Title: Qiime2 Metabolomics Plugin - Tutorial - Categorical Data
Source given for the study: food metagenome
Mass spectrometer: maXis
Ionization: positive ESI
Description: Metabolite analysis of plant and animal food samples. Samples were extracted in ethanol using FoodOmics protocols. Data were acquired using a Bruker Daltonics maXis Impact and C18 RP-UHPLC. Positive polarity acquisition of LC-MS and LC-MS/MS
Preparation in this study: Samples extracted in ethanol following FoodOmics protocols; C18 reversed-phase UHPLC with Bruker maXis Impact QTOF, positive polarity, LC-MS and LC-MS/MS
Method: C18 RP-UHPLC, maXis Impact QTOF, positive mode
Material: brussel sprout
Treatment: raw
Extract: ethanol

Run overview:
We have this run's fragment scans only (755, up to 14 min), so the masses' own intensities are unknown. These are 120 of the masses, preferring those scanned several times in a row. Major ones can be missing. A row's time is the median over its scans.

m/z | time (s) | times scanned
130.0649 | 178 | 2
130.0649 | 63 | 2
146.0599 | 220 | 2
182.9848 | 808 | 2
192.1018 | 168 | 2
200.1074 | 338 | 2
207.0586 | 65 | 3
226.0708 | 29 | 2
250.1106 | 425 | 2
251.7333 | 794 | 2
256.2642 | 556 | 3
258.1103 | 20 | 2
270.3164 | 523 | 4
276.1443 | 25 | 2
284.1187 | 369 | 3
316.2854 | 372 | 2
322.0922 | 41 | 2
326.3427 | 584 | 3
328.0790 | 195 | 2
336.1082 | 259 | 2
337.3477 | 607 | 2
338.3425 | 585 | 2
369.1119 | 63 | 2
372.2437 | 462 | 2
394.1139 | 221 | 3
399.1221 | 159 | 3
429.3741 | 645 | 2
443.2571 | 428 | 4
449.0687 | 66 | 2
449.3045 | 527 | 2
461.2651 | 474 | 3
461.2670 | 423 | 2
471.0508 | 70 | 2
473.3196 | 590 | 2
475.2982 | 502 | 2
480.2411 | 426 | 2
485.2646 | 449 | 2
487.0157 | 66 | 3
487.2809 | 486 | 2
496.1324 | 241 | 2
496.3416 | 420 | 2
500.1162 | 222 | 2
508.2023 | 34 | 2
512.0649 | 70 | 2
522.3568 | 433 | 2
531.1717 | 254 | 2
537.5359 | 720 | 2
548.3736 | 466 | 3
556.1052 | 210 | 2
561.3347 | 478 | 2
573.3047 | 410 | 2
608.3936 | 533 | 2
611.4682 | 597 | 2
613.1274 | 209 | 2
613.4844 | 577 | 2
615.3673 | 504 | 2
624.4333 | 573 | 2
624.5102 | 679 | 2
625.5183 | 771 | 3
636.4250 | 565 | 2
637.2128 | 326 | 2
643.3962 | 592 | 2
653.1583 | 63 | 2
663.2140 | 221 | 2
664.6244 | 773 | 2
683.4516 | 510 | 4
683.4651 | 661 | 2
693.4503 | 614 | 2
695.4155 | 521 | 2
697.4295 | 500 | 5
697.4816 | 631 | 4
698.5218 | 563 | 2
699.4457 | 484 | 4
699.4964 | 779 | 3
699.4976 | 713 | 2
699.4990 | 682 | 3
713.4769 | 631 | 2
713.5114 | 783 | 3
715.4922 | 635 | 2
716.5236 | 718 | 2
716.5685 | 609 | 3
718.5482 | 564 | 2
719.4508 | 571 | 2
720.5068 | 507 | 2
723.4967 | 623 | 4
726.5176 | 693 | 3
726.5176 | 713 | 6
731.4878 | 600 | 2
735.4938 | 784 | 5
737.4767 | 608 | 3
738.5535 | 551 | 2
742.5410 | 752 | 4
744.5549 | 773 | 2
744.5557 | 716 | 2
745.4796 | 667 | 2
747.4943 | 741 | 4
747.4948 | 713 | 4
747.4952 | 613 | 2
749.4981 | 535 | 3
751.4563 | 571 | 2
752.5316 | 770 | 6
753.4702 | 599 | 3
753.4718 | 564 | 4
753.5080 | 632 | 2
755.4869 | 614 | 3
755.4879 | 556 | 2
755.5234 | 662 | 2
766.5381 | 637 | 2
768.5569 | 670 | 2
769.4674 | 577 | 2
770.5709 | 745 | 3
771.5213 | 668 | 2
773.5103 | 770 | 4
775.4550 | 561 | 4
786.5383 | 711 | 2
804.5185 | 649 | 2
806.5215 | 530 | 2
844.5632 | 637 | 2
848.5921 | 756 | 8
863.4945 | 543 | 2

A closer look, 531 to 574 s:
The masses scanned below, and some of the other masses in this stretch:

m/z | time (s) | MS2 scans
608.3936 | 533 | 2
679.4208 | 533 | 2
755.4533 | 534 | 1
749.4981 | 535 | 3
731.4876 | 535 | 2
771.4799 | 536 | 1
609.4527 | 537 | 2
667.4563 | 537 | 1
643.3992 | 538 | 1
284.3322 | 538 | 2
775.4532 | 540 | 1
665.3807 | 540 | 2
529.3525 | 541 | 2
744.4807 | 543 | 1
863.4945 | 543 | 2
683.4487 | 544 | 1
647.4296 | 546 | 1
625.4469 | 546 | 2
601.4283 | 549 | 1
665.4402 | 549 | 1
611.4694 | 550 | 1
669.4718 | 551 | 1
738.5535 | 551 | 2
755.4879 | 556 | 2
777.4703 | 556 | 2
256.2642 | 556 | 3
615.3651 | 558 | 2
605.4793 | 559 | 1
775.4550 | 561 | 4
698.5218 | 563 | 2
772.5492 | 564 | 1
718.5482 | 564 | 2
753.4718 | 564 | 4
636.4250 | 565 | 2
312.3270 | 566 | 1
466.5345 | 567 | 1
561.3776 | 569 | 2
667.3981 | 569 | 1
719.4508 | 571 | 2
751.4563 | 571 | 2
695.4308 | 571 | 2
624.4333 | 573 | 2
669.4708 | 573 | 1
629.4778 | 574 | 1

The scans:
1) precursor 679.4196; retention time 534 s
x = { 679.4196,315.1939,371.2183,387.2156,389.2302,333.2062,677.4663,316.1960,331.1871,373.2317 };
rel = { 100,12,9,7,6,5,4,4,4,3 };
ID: Not annotated.

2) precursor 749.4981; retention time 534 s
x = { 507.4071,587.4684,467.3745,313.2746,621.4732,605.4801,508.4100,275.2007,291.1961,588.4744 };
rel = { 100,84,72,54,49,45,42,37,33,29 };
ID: Candidate ion formulas, none certain: C46H69O8+, score 0.17.

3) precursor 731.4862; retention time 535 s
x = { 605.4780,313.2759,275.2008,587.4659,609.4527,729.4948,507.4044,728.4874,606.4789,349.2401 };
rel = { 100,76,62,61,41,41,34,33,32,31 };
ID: Unknown.

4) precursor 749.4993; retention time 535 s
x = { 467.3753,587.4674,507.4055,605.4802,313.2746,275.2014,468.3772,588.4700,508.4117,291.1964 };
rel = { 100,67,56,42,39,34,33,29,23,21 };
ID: Not annotated.

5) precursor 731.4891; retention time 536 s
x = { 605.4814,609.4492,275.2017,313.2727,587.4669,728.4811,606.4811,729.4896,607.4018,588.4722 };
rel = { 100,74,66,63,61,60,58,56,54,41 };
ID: Unknown.

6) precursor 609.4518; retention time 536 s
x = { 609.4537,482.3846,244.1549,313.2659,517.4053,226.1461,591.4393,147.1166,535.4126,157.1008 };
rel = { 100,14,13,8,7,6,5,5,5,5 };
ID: Neutral losses: H2O to 591.4393. Fragments with one fitting formula: 157.1008 C12H13+, 147.1166 C11H15+.

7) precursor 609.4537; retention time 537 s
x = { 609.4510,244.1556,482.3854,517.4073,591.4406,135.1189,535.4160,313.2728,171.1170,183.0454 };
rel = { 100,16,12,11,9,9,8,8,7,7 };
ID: Neutral losses: H2O to 591.4406. Fragments with one fitting formula: 171.1170 C13H15+.

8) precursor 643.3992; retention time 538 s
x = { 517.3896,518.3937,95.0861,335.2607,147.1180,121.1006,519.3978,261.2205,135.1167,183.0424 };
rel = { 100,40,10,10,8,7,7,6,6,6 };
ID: Fragments with one fitting formula: 147.1180 C11H15+, 135.1167 C10H15+, 121.1006 C9H13+, 95.0861 C7H11+.

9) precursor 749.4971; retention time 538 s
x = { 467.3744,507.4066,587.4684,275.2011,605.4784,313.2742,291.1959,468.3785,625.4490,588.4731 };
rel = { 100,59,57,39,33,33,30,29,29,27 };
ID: Candidate ion formulas, none certain: C39H74O11P+, score 0.12.

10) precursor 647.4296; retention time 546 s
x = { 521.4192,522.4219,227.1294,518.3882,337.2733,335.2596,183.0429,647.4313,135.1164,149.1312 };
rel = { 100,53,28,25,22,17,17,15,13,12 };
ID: Neutral losses: C5H7NO3 to 518.3882. Fragments with one fitting formula: 135.1164 C10H15+.

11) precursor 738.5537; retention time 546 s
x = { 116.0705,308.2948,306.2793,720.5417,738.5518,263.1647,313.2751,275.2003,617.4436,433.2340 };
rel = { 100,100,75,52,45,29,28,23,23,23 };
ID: Neutral losses: H2O to 720.5417. Fragments with one fitting formula: 116.0705 C5H10NO2+.

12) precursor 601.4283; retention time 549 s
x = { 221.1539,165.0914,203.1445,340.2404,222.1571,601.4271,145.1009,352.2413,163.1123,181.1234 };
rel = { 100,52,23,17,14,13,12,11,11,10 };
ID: Ion formula probably C40H57O4+. Estimated probability 0.79.
Fragment ions: m/z 145.1009 C11H13+; m/z 163.1123 C11H15O+; m/z 165.0914 C10H13O2+; m/z 181.1234 C11H17O2+; m/z 203.1445 C14H19O+; m/z 221.1539 C14H21O2+; m/z 340.2404 C23H32O2+•; m/z 352.2413 C24H32O2+•; m/z 601.4271 C40H57O4+ precursor

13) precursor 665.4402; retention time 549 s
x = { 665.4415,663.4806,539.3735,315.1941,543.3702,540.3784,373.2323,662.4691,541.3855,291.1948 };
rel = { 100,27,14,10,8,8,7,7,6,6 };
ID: No confident match or formula.

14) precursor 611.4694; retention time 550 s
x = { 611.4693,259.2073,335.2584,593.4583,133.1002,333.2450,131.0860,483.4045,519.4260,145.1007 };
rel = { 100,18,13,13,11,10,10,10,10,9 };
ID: Composition C39H63O5+; not identified further. Estimated probability 0.99.
Fragment ions: m/z 131.0860 C10H11+; m/z 133.1002 C10H13+; m/z 145.1007 C11H13+; m/z 259.2073 C18H27O+; m/z 335.2584 C21H35O3+; m/z 483.4045 C29H55O5+; m/z 593.4583 C39H61O4+ (H2O lost); m/z 611.4693 C39H63O5+ precursor

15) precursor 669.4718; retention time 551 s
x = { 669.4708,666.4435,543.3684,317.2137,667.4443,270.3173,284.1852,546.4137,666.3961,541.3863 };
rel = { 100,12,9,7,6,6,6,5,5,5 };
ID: Not annotated.

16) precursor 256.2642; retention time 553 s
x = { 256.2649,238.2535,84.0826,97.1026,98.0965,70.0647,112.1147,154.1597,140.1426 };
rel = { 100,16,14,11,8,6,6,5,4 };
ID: Likely formula C16H33NO ([M+H]+, ion C16H34NO+). Estimated probability 0.93.
Fragment ions: m/z 70.0647 C4H8N+; m/z 98.0965 C6H12N+; m/z 140.1426 C9H18N+; m/z 154.1597 C10H20N+; m/z 238.2535 C16H32N+ (H2O lost); m/z 256.2649 C16H34NO+ precursor

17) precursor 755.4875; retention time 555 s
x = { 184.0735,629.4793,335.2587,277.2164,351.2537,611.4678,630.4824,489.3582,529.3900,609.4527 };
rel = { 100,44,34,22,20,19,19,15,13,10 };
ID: Candidate ion formulas, none certain: C41H72O10P+, score 0.37; C48H67O7+, score 0.23.

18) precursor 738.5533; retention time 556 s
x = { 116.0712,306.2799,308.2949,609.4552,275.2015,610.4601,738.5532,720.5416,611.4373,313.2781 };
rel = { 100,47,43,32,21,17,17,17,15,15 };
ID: Level 4: C42H75NO9 | [M+H]+.
Fragment ions: m/z 116.0712 C5H10NO2+; m/z 275.2015 C18H27O2+; m/z 306.2799 C20H36NO+; m/z 308.2949 C20H38NO+; m/z 313.2781 C22H35N+•; m/z 609.4552 C39H61O5+; m/z 610.4601 C39H62O5+•; m/z 611.4373 C34H61NO8+•; m/z 720.5416 C42H74NO8+ (H2O lost); m/z 738.5532 C42H76NO9+ precursor

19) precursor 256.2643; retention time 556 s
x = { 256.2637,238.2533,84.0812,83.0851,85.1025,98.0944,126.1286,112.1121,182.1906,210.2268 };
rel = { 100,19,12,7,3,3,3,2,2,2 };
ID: Likely formula C16H33NO ([M+H]+, ion C16H34NO+). Estimated probability 0.79.
Fragment ions: m/z 83.0851 C6H11+; m/z 84.0812 C5H10N+; m/z 112.1121 C7H14N+; m/z 126.1286 C8H16N+; m/z 182.1906 C12H24N+ (C4H10O lost); m/z 238.2533 C16H32N+ (H2O lost); m/z 256.2637 C16H34NO+ precursor

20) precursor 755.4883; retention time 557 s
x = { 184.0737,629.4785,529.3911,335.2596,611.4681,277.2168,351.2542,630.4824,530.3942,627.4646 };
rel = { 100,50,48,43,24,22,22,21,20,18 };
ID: Candidate ion formulas, none certain: C41H72O10P+, score 0.26; C48H67O7+, score 0.11.

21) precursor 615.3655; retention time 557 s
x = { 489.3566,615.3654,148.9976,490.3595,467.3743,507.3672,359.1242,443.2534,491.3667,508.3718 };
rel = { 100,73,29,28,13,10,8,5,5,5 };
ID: Likely formula C30H57O9P ([M+Na]+, ion C30H57NaO9P+). Estimated probability 0.80.
Possible structures for C30H57O9P [M+Na]+ (probability): 0.20 CCCCCCCCCCCCCCCC(=O)OCC(COP(=O)(O)OCC)OC(=O)CCCCCCCC=O (in silico); 0.80 other
Fragment ions: m/z 148.9976 C2H7NaO4P+; m/z 359.1242 C14H25NaO7P+; m/z 467.3743 C28H51O5+; m/z 489.3566 C28H50NaO5+; m/z 491.3667 C28H52NaO5+; m/z 615.3654 C30H57NaO9P+ precursor

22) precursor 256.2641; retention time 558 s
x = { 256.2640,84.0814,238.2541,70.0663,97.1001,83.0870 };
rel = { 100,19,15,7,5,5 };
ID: Likely formula C16H33NO ([M+H]+, ion C16H34NO+). Estimated probability 0.97.
Possible structures for C16H33NO [M+H]+ (probability): 0.09 1-aminohexadec-3-en-2-ol, CCCCCCCCCCCCC=CC(O)CN; 0.03 2-(tetradec-1-enylamino)ethanol, CCCCCCCCCCCCC=CNCCO; 0.88 other
Fragment ions: m/z 70.0663 C4H8N+; m/z 84.0814 C5H10N+; m/z 97.1001 C7H13+; m/z 238.2541 C16H32N+ (H2O lost); m/z 256.2640 C16H34NO+ precursor

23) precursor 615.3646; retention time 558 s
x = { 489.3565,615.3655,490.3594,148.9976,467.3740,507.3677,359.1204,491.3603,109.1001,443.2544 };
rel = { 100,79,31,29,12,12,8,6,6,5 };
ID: Likely formula C30H57O9P ([M+Na]+, ion C30H57NaO9P+). Estimated probability 0.80.
Possible structures for C30H57O9P [M+Na]+ (probability): 0.20 CCCCCCCCCCCCCCCC(=O)OCC(COP(=O)(O)OCC)OC(=O)CCCCCCCC=O (in silico); 0.80 other
Fragment ions: m/z 109.1001 C8H13+; m/z 148.9976 C2H7NaO4P+; m/z 359.1204 C14H25NaO7P+; m/z 489.3565 C28H50NaO5+; m/z 615.3655 C30H57NaO9P+ precursor

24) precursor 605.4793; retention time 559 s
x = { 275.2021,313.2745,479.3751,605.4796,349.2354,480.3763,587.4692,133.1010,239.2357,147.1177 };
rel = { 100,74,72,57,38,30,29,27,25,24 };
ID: Ion formula probably C37H65O6+.
Fragment ions: m/z 133.1010 C10H13+; m/z 147.1177 C11H15+; m/z 239.2357 C16H31O+; m/z 275.2021 C18H27O2+; m/z 313.2745 C19H37O3+; m/z 349.2354 C21H33O4+; m/z 479.3751 C29H51O5+; m/z 587.4692 C37H63O5+ (H2O lost); m/z 605.4796 C37H65O6+ precursor

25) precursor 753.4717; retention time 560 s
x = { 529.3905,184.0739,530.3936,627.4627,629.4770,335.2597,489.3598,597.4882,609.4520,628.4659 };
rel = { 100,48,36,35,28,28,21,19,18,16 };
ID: Candidate ion formulas, none certain: C41H70O10P+, score 0.34.

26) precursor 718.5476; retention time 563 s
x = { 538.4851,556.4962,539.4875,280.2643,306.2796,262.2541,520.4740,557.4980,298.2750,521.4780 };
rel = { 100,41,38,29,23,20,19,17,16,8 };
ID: A weak lead: HexCer 33:1;O4, C39H75NO10, [M+H]+. Estimated probability 0.61.
Fragment ions: m/z 262.2541 C18H32N+; m/z 280.2643 C18H34NO+; m/z 298.2750 C18H36NO2+; m/z 306.2796 C20H36NO+; m/z 520.4740 C33H62NO3+; m/z 538.4851 C33H64NO4+; m/z 556.4962 C33H66NO5+

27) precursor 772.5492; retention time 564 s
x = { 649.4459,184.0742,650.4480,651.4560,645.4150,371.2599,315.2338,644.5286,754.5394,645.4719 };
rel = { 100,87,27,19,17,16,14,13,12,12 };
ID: Likely the lipid PC 34:3;O (C42H78NO9P, [M+H]+). Estimated probability 0.74.
Fragment ions: m/z 315.2338 C21H31O2+; m/z 371.2599 C24H35O3+; m/z 645.4150 C34H62O9P+; m/z 649.4459 C34H66O9P+; m/z 651.4560 C34H68O9P+; m/z 754.5394 C42H77NO8P+ (H2O lost)

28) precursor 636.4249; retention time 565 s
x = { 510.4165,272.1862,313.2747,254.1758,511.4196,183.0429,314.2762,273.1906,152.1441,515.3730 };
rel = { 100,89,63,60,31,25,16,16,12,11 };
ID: Likely formula C32H62NO9P ([M+H]+, ion C32H63NO9P+). Estimated probability 0.96. Class: Glycerophospholipids.
Fragment ions: m/z 152.1441 C10H18N+; m/z 254.1758 C14H24NO3+; m/z 272.1862 C14H26NO4+; m/z 313.2747 C19H37O3+; m/z 510.4165 C30H56NO5+

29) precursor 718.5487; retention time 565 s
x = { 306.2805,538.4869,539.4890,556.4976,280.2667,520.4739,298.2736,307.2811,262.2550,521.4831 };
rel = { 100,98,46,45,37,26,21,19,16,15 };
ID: Likely formula C39H75NO10 ([M+H]+, ion C39H76NO10+). Estimated probability 0.90.
Fragment ions: m/z 298.2736 C18H36NO2+; m/z 306.2805 C20H36NO+; m/z 520.4739 C33H62NO3+; m/z 556.4976 C33H66NO5+

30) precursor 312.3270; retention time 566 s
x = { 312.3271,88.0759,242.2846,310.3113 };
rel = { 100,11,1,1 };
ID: Likely formula C20H41NO ([M+H]+, ion C20H42NO+). Estimated probability 0.98.
Possible structures for C20H41NO [M+H]+ (probability): 0.15 N-hexadecylbutanamide, CCCCCCCCCCCCCCCCNC(=O)CCC; 0.06 N-hexadecyl-2-methylpropanamide, CCCCCCCCCCCCCCCCNC(=O)C(C)C; 0.04 4-hexadecylmorpholine, CCCCCCCCCCCCCCCCN1CCOCC1; 0.75 other
Fragment ions: m/z 88.0759 C4H10NO+; m/z 242.2846 C16H36N+ (C4H6O lost); m/z 312.3271 C20H42NO+ precursor

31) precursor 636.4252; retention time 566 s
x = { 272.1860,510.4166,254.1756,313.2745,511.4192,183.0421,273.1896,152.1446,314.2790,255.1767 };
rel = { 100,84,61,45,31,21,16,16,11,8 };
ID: Likely formula C32H62NO9P ([M+H]+, ion C32H63NO9P+). Estimated probability 0.97. Class: Glycerophospholipids.
Fragment ions: m/z 183.0421 C5H12O5P+; m/z 254.1756 C14H24NO3+; m/z 272.1860 C14H26NO4+; m/z 313.2745 C19H37O3+; m/z 510.4166 C30H56NO5+

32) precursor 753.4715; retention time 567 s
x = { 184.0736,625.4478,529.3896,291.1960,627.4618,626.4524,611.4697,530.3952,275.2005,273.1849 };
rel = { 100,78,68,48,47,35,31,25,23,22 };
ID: No annotation.

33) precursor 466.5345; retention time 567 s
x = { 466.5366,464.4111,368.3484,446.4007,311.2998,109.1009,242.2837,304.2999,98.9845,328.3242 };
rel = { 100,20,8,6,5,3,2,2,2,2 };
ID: Fragments with one fitting formula: 109.1009 C8H13+.

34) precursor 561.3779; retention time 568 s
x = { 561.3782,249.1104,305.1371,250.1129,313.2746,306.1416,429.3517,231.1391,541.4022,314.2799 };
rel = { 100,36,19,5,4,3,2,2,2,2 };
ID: Ion formula probably C31H54NaO7+. Estimated probability 0.74.
Fragment ions: m/z 231.1391 C15H19O2+; m/z 313.2746 C19H37O3+; m/z 561.3782 C31H54NaO7+ precursor

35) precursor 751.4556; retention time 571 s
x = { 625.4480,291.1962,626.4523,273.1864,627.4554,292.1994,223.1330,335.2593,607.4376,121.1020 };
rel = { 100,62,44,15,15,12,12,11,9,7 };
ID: Fragments with one fitting formula: 121.1020 C9H13+.

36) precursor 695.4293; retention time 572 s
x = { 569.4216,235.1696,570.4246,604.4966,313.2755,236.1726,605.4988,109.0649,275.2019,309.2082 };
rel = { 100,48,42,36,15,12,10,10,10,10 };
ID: Not annotated.

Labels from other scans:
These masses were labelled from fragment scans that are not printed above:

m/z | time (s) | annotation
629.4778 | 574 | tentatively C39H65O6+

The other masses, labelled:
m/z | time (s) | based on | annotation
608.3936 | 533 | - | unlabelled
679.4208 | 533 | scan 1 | unlabelled
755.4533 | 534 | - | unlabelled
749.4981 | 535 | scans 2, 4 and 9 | unlabelled
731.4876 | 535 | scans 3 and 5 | unlabelled
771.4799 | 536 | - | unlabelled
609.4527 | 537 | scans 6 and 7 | unlabelled
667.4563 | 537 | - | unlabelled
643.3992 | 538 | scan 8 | unlabelled
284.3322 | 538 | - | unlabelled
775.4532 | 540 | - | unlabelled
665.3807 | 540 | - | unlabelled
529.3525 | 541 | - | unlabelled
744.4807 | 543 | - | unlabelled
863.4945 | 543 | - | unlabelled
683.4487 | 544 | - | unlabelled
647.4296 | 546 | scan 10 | unlabelled
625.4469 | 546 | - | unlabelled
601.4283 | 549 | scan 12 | tentatively C40H57O4+
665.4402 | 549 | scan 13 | unlabelled
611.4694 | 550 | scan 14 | C39H63O5+
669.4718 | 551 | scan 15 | unlabelled
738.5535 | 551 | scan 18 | probably C42H75NO9 [M+H]+
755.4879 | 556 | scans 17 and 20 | unlabelled
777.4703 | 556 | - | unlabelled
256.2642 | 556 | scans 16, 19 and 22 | probably C16H33NO [M+H]+
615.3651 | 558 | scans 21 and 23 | probably C30H57O9P [M+Na]+
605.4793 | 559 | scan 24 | tentatively C37H65O6+
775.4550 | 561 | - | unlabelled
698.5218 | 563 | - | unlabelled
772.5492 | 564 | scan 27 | likely PC 34:3;O, C42H78NO9P [M+H]+
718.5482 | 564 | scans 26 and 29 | tentatively HexCer 33:1;O4, C39H75NO10 [M+H]+
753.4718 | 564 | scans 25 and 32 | unlabelled
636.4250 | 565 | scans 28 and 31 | probably C32H62NO9P [M+H]+
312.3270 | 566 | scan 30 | probably C20H41NO [M+H]+
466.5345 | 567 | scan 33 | unlabelled
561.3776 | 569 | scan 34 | tentatively C31H54NaO7+
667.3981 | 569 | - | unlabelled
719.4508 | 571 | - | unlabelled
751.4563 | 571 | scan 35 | unlabelled
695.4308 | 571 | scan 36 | unlabelled
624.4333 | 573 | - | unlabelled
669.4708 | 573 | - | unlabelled